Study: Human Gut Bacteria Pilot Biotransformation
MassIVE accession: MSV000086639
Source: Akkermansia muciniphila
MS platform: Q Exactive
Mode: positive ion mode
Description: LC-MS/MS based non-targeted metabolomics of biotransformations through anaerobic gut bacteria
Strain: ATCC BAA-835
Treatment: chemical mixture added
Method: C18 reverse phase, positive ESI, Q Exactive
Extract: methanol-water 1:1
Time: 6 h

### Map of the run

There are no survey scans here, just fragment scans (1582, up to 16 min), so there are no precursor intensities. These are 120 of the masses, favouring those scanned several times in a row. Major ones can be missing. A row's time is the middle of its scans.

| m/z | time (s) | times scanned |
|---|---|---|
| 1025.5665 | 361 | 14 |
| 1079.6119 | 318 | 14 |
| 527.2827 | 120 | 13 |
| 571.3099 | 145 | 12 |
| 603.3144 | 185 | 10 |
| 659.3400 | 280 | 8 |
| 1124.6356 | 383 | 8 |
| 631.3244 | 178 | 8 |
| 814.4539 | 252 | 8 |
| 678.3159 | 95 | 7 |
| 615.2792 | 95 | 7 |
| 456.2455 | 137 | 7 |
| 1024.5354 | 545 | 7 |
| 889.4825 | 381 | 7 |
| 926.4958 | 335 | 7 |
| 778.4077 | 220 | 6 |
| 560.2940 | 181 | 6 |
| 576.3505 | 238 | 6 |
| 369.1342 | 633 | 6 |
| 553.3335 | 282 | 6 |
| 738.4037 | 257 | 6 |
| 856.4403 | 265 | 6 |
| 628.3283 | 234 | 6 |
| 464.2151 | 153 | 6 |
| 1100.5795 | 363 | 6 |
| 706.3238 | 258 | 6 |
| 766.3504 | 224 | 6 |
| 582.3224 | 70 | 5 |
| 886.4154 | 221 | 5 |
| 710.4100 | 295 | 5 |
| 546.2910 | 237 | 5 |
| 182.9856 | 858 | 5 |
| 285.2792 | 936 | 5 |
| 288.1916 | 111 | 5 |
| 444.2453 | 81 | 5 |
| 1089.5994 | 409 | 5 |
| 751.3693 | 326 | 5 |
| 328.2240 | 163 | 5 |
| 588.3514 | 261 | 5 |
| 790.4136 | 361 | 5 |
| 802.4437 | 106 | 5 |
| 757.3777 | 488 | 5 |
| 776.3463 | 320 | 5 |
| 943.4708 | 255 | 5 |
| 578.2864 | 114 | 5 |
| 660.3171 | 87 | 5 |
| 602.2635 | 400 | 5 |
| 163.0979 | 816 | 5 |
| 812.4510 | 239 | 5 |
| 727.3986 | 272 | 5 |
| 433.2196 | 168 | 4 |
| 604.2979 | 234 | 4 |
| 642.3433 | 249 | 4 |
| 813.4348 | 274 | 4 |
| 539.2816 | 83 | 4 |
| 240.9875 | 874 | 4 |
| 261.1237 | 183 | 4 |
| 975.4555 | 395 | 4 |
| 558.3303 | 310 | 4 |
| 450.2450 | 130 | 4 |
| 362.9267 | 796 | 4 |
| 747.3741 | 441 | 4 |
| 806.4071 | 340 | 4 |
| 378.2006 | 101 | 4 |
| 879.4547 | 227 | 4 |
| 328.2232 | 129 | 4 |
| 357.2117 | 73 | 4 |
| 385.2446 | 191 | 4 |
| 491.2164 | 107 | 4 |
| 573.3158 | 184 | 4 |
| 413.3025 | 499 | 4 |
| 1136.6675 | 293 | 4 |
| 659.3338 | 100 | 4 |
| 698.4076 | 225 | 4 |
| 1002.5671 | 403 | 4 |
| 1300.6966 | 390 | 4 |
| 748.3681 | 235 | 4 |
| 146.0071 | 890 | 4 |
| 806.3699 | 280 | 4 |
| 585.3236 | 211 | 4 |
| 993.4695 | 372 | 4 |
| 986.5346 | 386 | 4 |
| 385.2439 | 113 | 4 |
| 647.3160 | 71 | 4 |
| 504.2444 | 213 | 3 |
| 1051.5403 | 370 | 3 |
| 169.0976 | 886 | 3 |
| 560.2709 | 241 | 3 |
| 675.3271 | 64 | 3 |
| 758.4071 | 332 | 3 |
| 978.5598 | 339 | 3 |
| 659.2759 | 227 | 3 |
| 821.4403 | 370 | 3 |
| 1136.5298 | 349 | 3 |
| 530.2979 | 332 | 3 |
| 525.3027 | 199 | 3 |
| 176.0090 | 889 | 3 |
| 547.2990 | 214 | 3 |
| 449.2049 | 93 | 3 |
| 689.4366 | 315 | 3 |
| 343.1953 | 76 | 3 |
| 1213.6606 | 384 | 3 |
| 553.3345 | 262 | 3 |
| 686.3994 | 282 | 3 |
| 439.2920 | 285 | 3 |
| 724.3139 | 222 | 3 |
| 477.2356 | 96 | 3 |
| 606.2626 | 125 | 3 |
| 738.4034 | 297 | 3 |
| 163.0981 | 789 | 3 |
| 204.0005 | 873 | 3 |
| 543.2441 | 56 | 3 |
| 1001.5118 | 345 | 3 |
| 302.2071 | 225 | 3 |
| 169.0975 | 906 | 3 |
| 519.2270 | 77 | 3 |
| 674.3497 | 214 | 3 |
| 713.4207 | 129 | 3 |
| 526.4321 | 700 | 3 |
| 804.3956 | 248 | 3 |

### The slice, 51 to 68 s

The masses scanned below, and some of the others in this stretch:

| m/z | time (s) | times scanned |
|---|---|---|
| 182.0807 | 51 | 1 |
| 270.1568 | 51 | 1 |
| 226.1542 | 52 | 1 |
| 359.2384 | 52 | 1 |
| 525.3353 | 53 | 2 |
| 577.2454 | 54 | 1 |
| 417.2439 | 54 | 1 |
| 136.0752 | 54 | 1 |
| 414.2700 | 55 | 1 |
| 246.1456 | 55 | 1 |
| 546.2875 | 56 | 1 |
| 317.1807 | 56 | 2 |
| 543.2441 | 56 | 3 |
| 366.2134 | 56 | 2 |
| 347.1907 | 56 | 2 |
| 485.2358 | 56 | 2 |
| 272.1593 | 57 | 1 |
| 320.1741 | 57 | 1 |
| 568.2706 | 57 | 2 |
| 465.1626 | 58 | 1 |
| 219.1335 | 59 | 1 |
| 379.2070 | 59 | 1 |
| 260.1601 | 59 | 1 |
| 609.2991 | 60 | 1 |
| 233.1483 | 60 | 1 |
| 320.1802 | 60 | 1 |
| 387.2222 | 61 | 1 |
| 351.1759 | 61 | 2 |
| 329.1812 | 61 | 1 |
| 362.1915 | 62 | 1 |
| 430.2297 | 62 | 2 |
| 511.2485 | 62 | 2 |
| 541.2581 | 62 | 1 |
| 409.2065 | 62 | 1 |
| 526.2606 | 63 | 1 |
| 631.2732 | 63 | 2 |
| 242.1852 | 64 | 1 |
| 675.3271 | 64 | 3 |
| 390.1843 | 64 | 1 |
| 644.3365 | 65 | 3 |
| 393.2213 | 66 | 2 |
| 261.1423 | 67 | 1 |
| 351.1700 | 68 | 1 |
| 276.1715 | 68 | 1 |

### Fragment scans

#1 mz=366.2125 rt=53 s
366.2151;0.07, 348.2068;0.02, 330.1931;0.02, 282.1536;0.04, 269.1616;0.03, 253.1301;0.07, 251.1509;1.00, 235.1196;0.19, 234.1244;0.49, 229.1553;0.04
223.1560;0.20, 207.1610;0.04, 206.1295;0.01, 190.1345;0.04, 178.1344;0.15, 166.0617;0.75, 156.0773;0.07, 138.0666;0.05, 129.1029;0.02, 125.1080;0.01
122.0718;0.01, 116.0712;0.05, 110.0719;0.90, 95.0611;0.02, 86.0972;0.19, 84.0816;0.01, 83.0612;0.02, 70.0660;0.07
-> Tentatively CC(C)CC(N)C(=O)NC(Cc1cnc[nH]1)C(=O)N1CCCC1C(=O)O or a related isomer (C17H27N5O4, [M+H]+).
Chance of each structure for C17H27N5O4 [M+H]+:
- CC(C)CC(N)C(=O)NC(Cc1cnc[nH]1)C(=O)N1CCCC1C(=O)O (39%)
- CCC(C)C(N)C(=O)NC(Cc1cnc[nH]1)C(=O)N1CCCC1C(=O)O (17%)
- not listed (44%)

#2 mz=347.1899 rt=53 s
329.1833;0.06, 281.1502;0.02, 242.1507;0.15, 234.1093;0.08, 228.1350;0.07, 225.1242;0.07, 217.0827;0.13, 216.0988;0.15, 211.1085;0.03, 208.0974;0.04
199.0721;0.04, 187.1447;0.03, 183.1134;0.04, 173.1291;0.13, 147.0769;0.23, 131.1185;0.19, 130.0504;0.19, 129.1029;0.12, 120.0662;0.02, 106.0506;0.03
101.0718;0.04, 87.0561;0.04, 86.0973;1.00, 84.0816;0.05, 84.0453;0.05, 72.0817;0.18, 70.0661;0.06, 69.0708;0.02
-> Tentatively Ile-Gln-Ser, CCC(C)C(N)C(=O)NC(CCC(N)=O)C(=O)NC(CO)C(=O)O or a related isomer (C14H26N4O6, [M+H]+). Likely class: Polypeptides.
Chance of each structure for C14H26N4O6 [M+H]+:
- Ile-Gln-Ser, CCC(C)C(N)C(=O)NC(CCC(N)=O)C(=O)NC(CO)C(=O)O (20%)
- Leu-Gln-Ser, CC(C)CC(N)C(=O)NC(CCC(N)=O)C(=O)NC(CO)C(=O)O (12%)
- not listed (68%)

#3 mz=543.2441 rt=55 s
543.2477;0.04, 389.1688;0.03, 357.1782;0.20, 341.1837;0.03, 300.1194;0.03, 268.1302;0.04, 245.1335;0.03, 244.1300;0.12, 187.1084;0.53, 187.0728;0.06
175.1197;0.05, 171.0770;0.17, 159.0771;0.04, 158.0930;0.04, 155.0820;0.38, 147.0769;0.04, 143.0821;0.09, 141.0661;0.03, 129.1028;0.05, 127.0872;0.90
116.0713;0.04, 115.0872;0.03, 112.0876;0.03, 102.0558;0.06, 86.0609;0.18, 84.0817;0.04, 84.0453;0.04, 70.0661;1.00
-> C22H35N6O10+; most likely C22H34N6O10 as [M+H]+. No structure assigned. This scan alone may not settle the call.
Chance of each structure for C22H34N6O10 [M+H]+:
- CC(NC(=O)C1CCCN1C(=O)CNC(=O)C1CC(O)CN1C(=O)C(CCC(=O)O)NC(=O)CN)C(=O)O (in silico) (15%)
- not listed (85%)

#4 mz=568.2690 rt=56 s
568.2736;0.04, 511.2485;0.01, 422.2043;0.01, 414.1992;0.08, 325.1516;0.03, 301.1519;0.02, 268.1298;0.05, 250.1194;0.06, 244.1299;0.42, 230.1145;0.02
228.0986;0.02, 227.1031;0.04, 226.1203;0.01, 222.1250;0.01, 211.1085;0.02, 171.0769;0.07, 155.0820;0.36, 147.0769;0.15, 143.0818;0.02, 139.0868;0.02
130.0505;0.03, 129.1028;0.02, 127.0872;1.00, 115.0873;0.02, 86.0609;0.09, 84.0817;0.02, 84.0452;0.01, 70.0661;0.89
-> C24H38N7O9+; most likely C24H37N7O9 as [M+H]+. No structure assigned. Likely class: Polypeptides. This scan alone may not settle the call.
Chance of each structure for C24H37N7O9 [M+H]+:
- CC(NC(=O)C1CCCN1C(=O)CNC(=O)C1CC(O)CN1C(=O)C1CCCN1C(=O)CN)C(=O)NCC(=O)O (in silico) (14%)
- not listed (86%)

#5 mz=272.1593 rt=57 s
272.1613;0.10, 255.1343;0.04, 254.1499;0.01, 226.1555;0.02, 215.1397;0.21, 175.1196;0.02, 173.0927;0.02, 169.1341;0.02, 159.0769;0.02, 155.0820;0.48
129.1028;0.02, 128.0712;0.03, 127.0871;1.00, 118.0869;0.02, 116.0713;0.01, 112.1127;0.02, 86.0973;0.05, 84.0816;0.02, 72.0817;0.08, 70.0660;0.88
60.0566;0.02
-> Fragment formulas: 215.1397 C10H19N2O3+, 155.0820 C7H11N2O2+, 127.0871 C6H11N2O+, 86.0973 C5H12N+, 72.0817 C4H10N+, 70.0660 C4H8N+. Tentatively Gly-Pro-Val, CC(C)C(NC(=O)C1CCCN1C(=O)CN)C(=O)O or a related isomer (C12H21N3O4, [M+H]+). Likely class: Polypeptides.

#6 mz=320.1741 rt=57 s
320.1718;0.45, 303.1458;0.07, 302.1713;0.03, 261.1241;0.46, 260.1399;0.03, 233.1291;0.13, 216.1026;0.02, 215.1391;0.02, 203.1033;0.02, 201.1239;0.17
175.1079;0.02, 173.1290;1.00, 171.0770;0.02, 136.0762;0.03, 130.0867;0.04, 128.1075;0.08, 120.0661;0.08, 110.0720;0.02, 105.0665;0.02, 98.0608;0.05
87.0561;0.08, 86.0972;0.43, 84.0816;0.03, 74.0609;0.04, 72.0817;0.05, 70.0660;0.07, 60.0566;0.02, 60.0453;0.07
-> C15H22N5O3+; most likely C15H21N5O3 as [M+H]+. No structure assigned. This scan alone may not settle the call.
Chance of each structure for C15H21N5O3 [M+H]+:
- N=C(N)NCCCC1NC(=O)C(Cc2ccc(O)cc2)NC1=O (50%)
- not listed (50%)

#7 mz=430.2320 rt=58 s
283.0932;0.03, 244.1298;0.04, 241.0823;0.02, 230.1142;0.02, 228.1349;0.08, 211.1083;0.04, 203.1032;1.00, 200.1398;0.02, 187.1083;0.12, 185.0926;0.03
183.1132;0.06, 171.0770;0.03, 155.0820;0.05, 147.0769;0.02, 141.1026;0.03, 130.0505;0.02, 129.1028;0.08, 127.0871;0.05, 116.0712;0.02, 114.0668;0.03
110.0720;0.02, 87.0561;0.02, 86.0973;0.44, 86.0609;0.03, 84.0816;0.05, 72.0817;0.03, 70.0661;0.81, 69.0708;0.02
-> C18H32N5O7+; most likely C18H31N5O7 as [M+H]+. No structure assigned. Likely class: Polypeptides. This scan alone may not settle the call.
Chance of each structure for C18H31N5O7 [M+H]+:
- CCC(C)C(N)C(=O)NC(CC(N)=O)C(=O)N1CCCC1C(=O)NC(CO)C(=O)O (in silico) (12%)
- not listed (88%)

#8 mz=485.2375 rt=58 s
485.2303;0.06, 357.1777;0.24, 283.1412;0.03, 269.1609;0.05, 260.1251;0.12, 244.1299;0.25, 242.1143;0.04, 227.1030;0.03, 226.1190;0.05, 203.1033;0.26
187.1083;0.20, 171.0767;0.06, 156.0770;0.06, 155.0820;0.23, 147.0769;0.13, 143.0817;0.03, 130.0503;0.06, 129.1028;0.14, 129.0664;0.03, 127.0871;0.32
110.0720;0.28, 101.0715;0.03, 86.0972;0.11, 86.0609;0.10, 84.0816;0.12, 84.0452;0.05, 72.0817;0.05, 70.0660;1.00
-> Fragment formulas: 127.0871 C6H11N2O+, 110.0720 C5H8N3+, 70.0660 C4H8N+. C20H33N6O8+; most likely C20H32N6O8 as [M+H]+. No structure assigned. Likely class: Polypeptides.

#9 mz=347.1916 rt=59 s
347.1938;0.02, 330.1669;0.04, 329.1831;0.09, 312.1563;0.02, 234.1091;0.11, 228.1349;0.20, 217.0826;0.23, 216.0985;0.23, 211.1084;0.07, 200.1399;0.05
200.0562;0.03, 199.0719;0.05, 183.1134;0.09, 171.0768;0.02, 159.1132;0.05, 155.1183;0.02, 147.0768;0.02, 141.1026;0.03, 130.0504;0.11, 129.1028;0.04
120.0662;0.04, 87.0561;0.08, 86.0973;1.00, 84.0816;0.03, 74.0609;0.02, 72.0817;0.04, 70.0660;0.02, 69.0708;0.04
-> Assigned ions: 217.0826 C8H13N2O5+, 86.0973 C5H12N+. Tentatively Ile-Asn-Thr, CCC(C)C(N)C(=O)NC(CC(N)=O)C(=O)NC(C(=O)O)C(C)O or a related isomer (C14H26N4O6, [M+H]+).
Chance of each structure for C14H26N4O6 [M+H]+:
- Ile-Asn-Thr, CCC(C)C(N)C(=O)NC(CC(N)=O)C(=O)NC(C(=O)O)C(C)O (42%)
- Leu-Asn-Thr, CC(C)CC(N)C(=O)NC(CC(N)=O)C(=O)NC(C(=O)O)C(C)O (7%)
- not listed (51%)

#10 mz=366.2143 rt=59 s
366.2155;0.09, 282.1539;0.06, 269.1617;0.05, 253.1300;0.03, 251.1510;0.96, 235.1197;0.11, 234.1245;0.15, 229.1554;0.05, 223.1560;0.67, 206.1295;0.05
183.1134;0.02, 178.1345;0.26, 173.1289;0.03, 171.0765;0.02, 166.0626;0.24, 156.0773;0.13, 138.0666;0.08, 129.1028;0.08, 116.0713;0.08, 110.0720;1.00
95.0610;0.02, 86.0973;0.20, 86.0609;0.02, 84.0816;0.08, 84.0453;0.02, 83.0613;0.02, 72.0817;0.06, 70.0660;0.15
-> C17H28N5O4+; most likely C17H27N5O4 as [M+H]+. No structure assigned. Likely class: Carboxylic acids and derivatives.
Chance of each structure for C17H27N5O4 [M+H]+:
- CCC(C)C(NC(=O)C(N)Cc1cnc[nH]1)C(=O)N1CCCC1C(=O)O (17%)
- CC(C)CC(NC(=O)C(N)Cc1cnc[nH]1)C(=O)N1CCCC1C(=O)O (16%)
- not listed (67%)

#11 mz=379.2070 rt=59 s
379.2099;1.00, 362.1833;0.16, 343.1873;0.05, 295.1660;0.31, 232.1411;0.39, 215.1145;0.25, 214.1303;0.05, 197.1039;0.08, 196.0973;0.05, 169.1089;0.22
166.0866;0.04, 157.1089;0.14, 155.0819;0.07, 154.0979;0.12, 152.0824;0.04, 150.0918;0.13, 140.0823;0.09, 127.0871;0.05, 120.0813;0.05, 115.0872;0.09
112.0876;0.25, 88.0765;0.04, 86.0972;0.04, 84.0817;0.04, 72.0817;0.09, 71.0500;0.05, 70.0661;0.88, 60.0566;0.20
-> Likely Arg-Gly-Phe, NC(N)=NCCCC(N)C(=O)NCC(=O)NC(Cc1ccccc1)C(=O)O or a close isomer (C17H26N6O4, [M+H]+). Likely class: Polypeptides.

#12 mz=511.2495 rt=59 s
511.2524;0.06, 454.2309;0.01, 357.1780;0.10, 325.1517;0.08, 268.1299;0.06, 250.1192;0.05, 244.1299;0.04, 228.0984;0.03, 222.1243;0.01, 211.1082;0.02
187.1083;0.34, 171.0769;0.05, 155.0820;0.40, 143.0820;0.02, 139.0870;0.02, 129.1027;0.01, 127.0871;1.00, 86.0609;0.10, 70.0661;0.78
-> Tentatively CC(NC(=O)C1CCCN1C(=O)CNC(=O)C1CC(O)CN1C(=O)C1CCCN1C(=O)CN)C(=O)O or a related isomer (C22H34N6O8, [M+H]+).

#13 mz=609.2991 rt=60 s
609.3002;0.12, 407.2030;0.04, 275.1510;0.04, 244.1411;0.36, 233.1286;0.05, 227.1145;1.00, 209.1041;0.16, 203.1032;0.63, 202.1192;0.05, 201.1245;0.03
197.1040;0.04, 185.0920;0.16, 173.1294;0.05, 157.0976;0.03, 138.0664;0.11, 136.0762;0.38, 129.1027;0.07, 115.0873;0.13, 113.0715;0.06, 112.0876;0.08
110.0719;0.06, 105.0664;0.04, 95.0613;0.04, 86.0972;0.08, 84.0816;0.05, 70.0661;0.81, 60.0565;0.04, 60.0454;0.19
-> Low-mass fragments fit 115.0873 C5H11N2O+, 113.0715 C5H9N2O+, 86.0972 C5H12N+, 70.0661 C4H8N+, 60.0454 C2H6NO+.

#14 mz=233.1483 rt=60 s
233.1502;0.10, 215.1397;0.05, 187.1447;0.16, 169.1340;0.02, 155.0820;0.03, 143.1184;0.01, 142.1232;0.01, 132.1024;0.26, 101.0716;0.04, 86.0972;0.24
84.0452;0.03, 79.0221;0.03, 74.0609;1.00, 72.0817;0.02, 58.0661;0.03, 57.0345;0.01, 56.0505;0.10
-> Assigned product ions: 215.1397 C10H19N2O3+, 187.1447 C9H19N2O2+, 132.1024 C6H14NO2+, 86.0972 C5H12N+, 74.0609 C3H8NO+, 56.0505 C3H6N+. C10H21N2O4+; most likely C10H20N2O4 as [M+H]+. No structure assigned.

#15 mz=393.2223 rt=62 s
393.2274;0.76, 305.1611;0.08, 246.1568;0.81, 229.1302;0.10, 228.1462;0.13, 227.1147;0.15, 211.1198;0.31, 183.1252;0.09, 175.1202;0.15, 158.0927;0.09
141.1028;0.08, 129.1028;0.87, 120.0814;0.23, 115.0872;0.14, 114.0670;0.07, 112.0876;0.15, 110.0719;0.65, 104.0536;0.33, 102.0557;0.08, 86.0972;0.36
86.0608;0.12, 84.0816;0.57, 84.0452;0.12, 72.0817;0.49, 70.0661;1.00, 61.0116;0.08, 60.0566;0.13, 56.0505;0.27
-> Tentatively Ala-Arg-Phe, CC(N)C(=O)NC(CCCN=C(N)N)C(=O)NC(Cc1ccccc1)C(=O)O or a related isomer (C18H28N6O4, [M+H]+). Likely class: Polypeptides.
Chance of each structure for C18H28N6O4 [M+H]+:
- Ala-Arg-Phe, CC(N)C(=O)NC(CCCN=C(N)N)C(=O)NC(Cc1ccccc1)C(=O)O (17%)
- Phe-Ala-Arg, CC(NC(=O)C(N)Cc1ccccc1)C(=O)NC(CCCNC(=N)N)C(=O)O (12%)
- not listed (71%)

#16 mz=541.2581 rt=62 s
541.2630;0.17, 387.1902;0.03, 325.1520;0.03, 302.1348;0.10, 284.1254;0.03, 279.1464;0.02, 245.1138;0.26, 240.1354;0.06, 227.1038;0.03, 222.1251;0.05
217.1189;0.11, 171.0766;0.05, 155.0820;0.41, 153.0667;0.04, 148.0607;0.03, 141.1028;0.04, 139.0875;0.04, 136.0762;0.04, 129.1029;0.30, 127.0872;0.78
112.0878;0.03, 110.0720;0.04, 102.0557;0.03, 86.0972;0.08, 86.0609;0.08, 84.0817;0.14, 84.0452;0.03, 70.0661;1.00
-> Ion formula probably C23H37N6O9+.

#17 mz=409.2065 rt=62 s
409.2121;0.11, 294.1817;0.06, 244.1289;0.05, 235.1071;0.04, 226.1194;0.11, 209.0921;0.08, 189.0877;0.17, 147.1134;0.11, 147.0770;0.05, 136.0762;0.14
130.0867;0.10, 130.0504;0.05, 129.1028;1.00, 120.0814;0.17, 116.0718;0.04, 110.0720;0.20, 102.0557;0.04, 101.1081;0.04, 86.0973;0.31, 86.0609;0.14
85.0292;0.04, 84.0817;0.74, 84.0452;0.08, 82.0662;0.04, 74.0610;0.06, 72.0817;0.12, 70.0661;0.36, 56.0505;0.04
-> Assigned ions: 129.1028 C6H13N2O+, 120.0814 C8H10N+, 110.0720 C5H8N3+, 86.0973 C5H12N+, 84.0817 C5H10N+, 70.0661 C4H8N+. Likely Asp-Lys-Phe, NCCCCC(NC(=O)C(N)CC(=O)O)C(=O)NC(Cc1ccccc1)C(=O)O or a close isomer (C19H28N4O6, [M+H]+). Likely class: Polypeptides.

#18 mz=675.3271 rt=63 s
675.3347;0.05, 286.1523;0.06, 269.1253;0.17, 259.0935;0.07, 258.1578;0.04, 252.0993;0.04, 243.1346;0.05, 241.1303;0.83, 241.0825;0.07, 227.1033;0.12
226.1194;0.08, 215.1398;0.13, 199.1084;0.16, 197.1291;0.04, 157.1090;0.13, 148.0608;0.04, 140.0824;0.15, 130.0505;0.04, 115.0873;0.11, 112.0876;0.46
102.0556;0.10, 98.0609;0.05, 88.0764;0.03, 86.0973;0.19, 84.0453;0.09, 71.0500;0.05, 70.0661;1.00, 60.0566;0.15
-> Tentatively CC(C)CC(NC(=O)C(CCC(=O)O)NC(=O)C(N)CCCN=C(N)N)C(=O)NC(CCC(=O)O)C(=O)NC(CCC(=O)O)C(=O)O or a related isomer (C27H46N8O12, [M+H]+).

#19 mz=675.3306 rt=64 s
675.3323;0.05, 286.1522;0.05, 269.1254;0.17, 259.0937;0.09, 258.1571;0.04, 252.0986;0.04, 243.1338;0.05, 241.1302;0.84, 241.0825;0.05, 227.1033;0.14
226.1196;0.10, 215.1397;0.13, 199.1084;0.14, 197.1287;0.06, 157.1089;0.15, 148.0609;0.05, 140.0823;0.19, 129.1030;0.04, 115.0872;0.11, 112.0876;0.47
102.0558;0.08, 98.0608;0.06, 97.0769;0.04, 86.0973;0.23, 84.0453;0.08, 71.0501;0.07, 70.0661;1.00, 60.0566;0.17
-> Fragments: 199.1084 C9H15N2O3+, 157.1089 C6H13N4O+, 140.0823 C6H10N3O+, 112.0876 C5H10N3+, 86.0973 C5H12N+, 70.0661 C4H8N+. Tentatively CC(C)CC(NC(=O)C(CCC(=O)O)NC(=O)C(N)CCCN=C(N)N)C(=O)NC(CCC(=O)O)C(=O)NC(CCC(=O)O)C(=O)O or a related isomer (C27H46N8O12, [M+H]+). Likely class: Polypeptides.

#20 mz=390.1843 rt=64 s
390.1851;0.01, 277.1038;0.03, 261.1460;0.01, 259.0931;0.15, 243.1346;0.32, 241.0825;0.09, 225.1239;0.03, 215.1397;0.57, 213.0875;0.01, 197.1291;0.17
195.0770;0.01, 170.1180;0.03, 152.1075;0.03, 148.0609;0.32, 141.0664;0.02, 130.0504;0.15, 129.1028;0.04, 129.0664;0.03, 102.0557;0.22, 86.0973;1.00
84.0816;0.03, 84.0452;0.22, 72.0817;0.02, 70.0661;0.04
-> Tentatively Leu-Glu-Glu, CC(C)CC(N)C(=O)NC(CCC(=O)O)C(=O)NC(CCC(=O)O)C(=O)O or a related isomer (C16H27N3O8, [M+H]+). Likely class: Polypeptides.
Chance of each structure for C16H27N3O8 [M+H]+:
- Leu-Glu-Glu, CC(C)CC(N)C(=O)NC(CCC(=O)O)C(=O)NC(CCC(=O)O)C(=O)O (40%)
- Ile-Glu-Glu, CCC(C)C(N)C(=O)NC(CCC(=O)O)C(=O)NC(CCC(=O)O)C(=O)O (6%)
- not listed (54%)

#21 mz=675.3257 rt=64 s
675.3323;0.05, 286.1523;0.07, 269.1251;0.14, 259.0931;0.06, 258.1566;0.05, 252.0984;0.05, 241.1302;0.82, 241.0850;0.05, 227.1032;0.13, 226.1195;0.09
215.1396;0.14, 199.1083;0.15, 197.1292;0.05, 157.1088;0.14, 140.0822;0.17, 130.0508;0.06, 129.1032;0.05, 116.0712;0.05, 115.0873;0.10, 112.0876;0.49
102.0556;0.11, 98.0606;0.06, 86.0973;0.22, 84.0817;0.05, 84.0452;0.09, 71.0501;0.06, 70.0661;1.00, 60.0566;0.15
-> Fragment formulas: 140.0822 C6H10N3O+, 112.0876 C5H10N3+, 86.0973 C5H12N+, 70.0661 C4H8N+. Tentatively CC(C)CC(NC(=O)C(CCC(=O)O)NC(=O)C(N)CCCN=C(N)N)C(=O)NC(CCC(=O)O)C(=O)NC(CCC(=O)O)C(=O)O or a related isomer (C27H46N8O12, [M+H]+). Likely class: Polypeptides.

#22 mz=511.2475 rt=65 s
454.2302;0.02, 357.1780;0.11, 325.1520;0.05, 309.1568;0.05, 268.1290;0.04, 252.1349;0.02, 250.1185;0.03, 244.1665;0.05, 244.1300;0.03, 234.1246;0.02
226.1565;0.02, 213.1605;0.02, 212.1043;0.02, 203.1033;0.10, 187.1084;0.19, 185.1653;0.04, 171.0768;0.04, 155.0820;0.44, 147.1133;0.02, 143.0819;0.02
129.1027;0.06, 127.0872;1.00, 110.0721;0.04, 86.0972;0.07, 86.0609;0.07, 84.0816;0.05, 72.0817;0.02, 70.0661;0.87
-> Tentatively CC(NC(=O)C1CCCN1C(=O)CNC(=O)C1CC(O)CN1C(=O)C1CCCN1C(=O)CN)C(=O)O or a related isomer (C22H34N6O8, [M+H]+). Likely class: Polypeptides.

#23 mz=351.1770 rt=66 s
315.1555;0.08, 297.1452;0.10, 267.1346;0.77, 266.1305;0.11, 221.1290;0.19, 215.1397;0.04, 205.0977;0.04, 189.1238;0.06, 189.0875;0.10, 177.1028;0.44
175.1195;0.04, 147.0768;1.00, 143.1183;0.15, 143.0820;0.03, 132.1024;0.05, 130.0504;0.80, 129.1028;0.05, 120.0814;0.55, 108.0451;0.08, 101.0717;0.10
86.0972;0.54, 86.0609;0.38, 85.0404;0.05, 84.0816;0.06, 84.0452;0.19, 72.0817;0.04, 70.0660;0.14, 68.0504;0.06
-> Ion formula probably C14H27N2O8+.

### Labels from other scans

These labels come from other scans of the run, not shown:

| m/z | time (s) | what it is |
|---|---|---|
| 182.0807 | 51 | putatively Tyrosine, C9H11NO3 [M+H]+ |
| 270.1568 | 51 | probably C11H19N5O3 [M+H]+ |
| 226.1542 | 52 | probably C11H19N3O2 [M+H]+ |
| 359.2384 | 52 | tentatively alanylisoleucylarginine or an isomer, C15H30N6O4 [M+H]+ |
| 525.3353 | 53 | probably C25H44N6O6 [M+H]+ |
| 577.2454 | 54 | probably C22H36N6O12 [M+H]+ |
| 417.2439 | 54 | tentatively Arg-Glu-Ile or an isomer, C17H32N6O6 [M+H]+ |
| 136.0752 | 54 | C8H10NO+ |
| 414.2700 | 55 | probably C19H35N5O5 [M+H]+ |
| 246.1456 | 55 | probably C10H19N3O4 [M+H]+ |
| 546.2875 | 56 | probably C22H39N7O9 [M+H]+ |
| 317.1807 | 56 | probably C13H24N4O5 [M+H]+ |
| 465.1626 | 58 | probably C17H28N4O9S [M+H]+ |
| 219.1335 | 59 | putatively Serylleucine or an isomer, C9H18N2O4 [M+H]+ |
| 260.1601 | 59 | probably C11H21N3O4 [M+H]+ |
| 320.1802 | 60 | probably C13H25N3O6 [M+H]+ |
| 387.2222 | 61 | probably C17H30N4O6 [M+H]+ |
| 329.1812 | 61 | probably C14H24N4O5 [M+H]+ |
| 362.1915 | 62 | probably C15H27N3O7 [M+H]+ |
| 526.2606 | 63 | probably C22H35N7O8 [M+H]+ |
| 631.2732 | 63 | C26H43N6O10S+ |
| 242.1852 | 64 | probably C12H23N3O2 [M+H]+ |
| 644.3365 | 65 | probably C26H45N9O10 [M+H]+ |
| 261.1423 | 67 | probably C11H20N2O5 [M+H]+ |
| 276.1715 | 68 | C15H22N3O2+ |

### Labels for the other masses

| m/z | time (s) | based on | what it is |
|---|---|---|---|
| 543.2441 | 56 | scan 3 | probably C22H34N6O10 [M+H]+ |
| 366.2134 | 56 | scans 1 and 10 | tentatively CC(C)CC(N)C(=O)NC(Cc1cnc[nH]1)C(=O)N1CCCC1C(=O)O or an isomer, C17H27N5O4 [M+H]+ |
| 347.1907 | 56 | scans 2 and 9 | tentatively Ile-Gln-Ser or an isomer, C14H26N4O6 [M+H]+ |
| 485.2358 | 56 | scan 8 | probably C20H32N6O8 [M+H]+ |
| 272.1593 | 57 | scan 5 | tentatively Gly-Pro-Val or an isomer, C12H21N3O4 [M+H]+ |
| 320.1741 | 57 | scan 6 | probably C15H21N5O3 [M+H]+ |
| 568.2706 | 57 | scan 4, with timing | probably C24H37N7O9 [M+H]+, though it may just be [M+Na]+ of the molecule that gives 546.2875 (C22H39N7O9) |
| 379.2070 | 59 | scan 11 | likely Arg-Gly-Phe or an isomer, C17H26N6O4 [M+H]+ |
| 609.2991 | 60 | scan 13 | unassigned |
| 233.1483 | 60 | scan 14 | probably C10H20N2O4 [M+H]+ |
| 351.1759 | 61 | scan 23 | tentatively C14H27N2O8+ |
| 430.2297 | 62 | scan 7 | probably C18H31N5O7 [M+H]+ |
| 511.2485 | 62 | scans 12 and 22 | tentatively CC(NC(=O)C1CCCN1C(=O)CNC(=O)C1CC(O)CN1C(=O)C1CCCN1C(=O)CN)C(=O)O or an isomer, C22H34N6O8 [M+H]+ |
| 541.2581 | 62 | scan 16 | tentatively C23H37N6O9+ |
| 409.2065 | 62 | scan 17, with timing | likely Asp-Lys-Phe or an isomer, C19H28N4O6 [M+H]+, though it may just be [M+Na]+ of the molecule that gives 387.2222 (C17H30N4O6) |
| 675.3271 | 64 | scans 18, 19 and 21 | tentatively CC(C)CC(NC(=O)C(CCC(=O)O)NC(=O)C(N)CCCN=C(N)N)C(=O)NC(CCC(=O)O)C(=O)NC(CCC(=O)O)C(=O)O or an isomer, C27H46N8O12 [M+H]+ |
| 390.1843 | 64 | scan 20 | tentatively Leu-Glu-Glu or an isomer, C16H27N3O8 [M+H]+ |
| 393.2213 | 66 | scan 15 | tentatively Ala-Arg-Phe or an isomer, C18H28N6O4 [M+H]+ |
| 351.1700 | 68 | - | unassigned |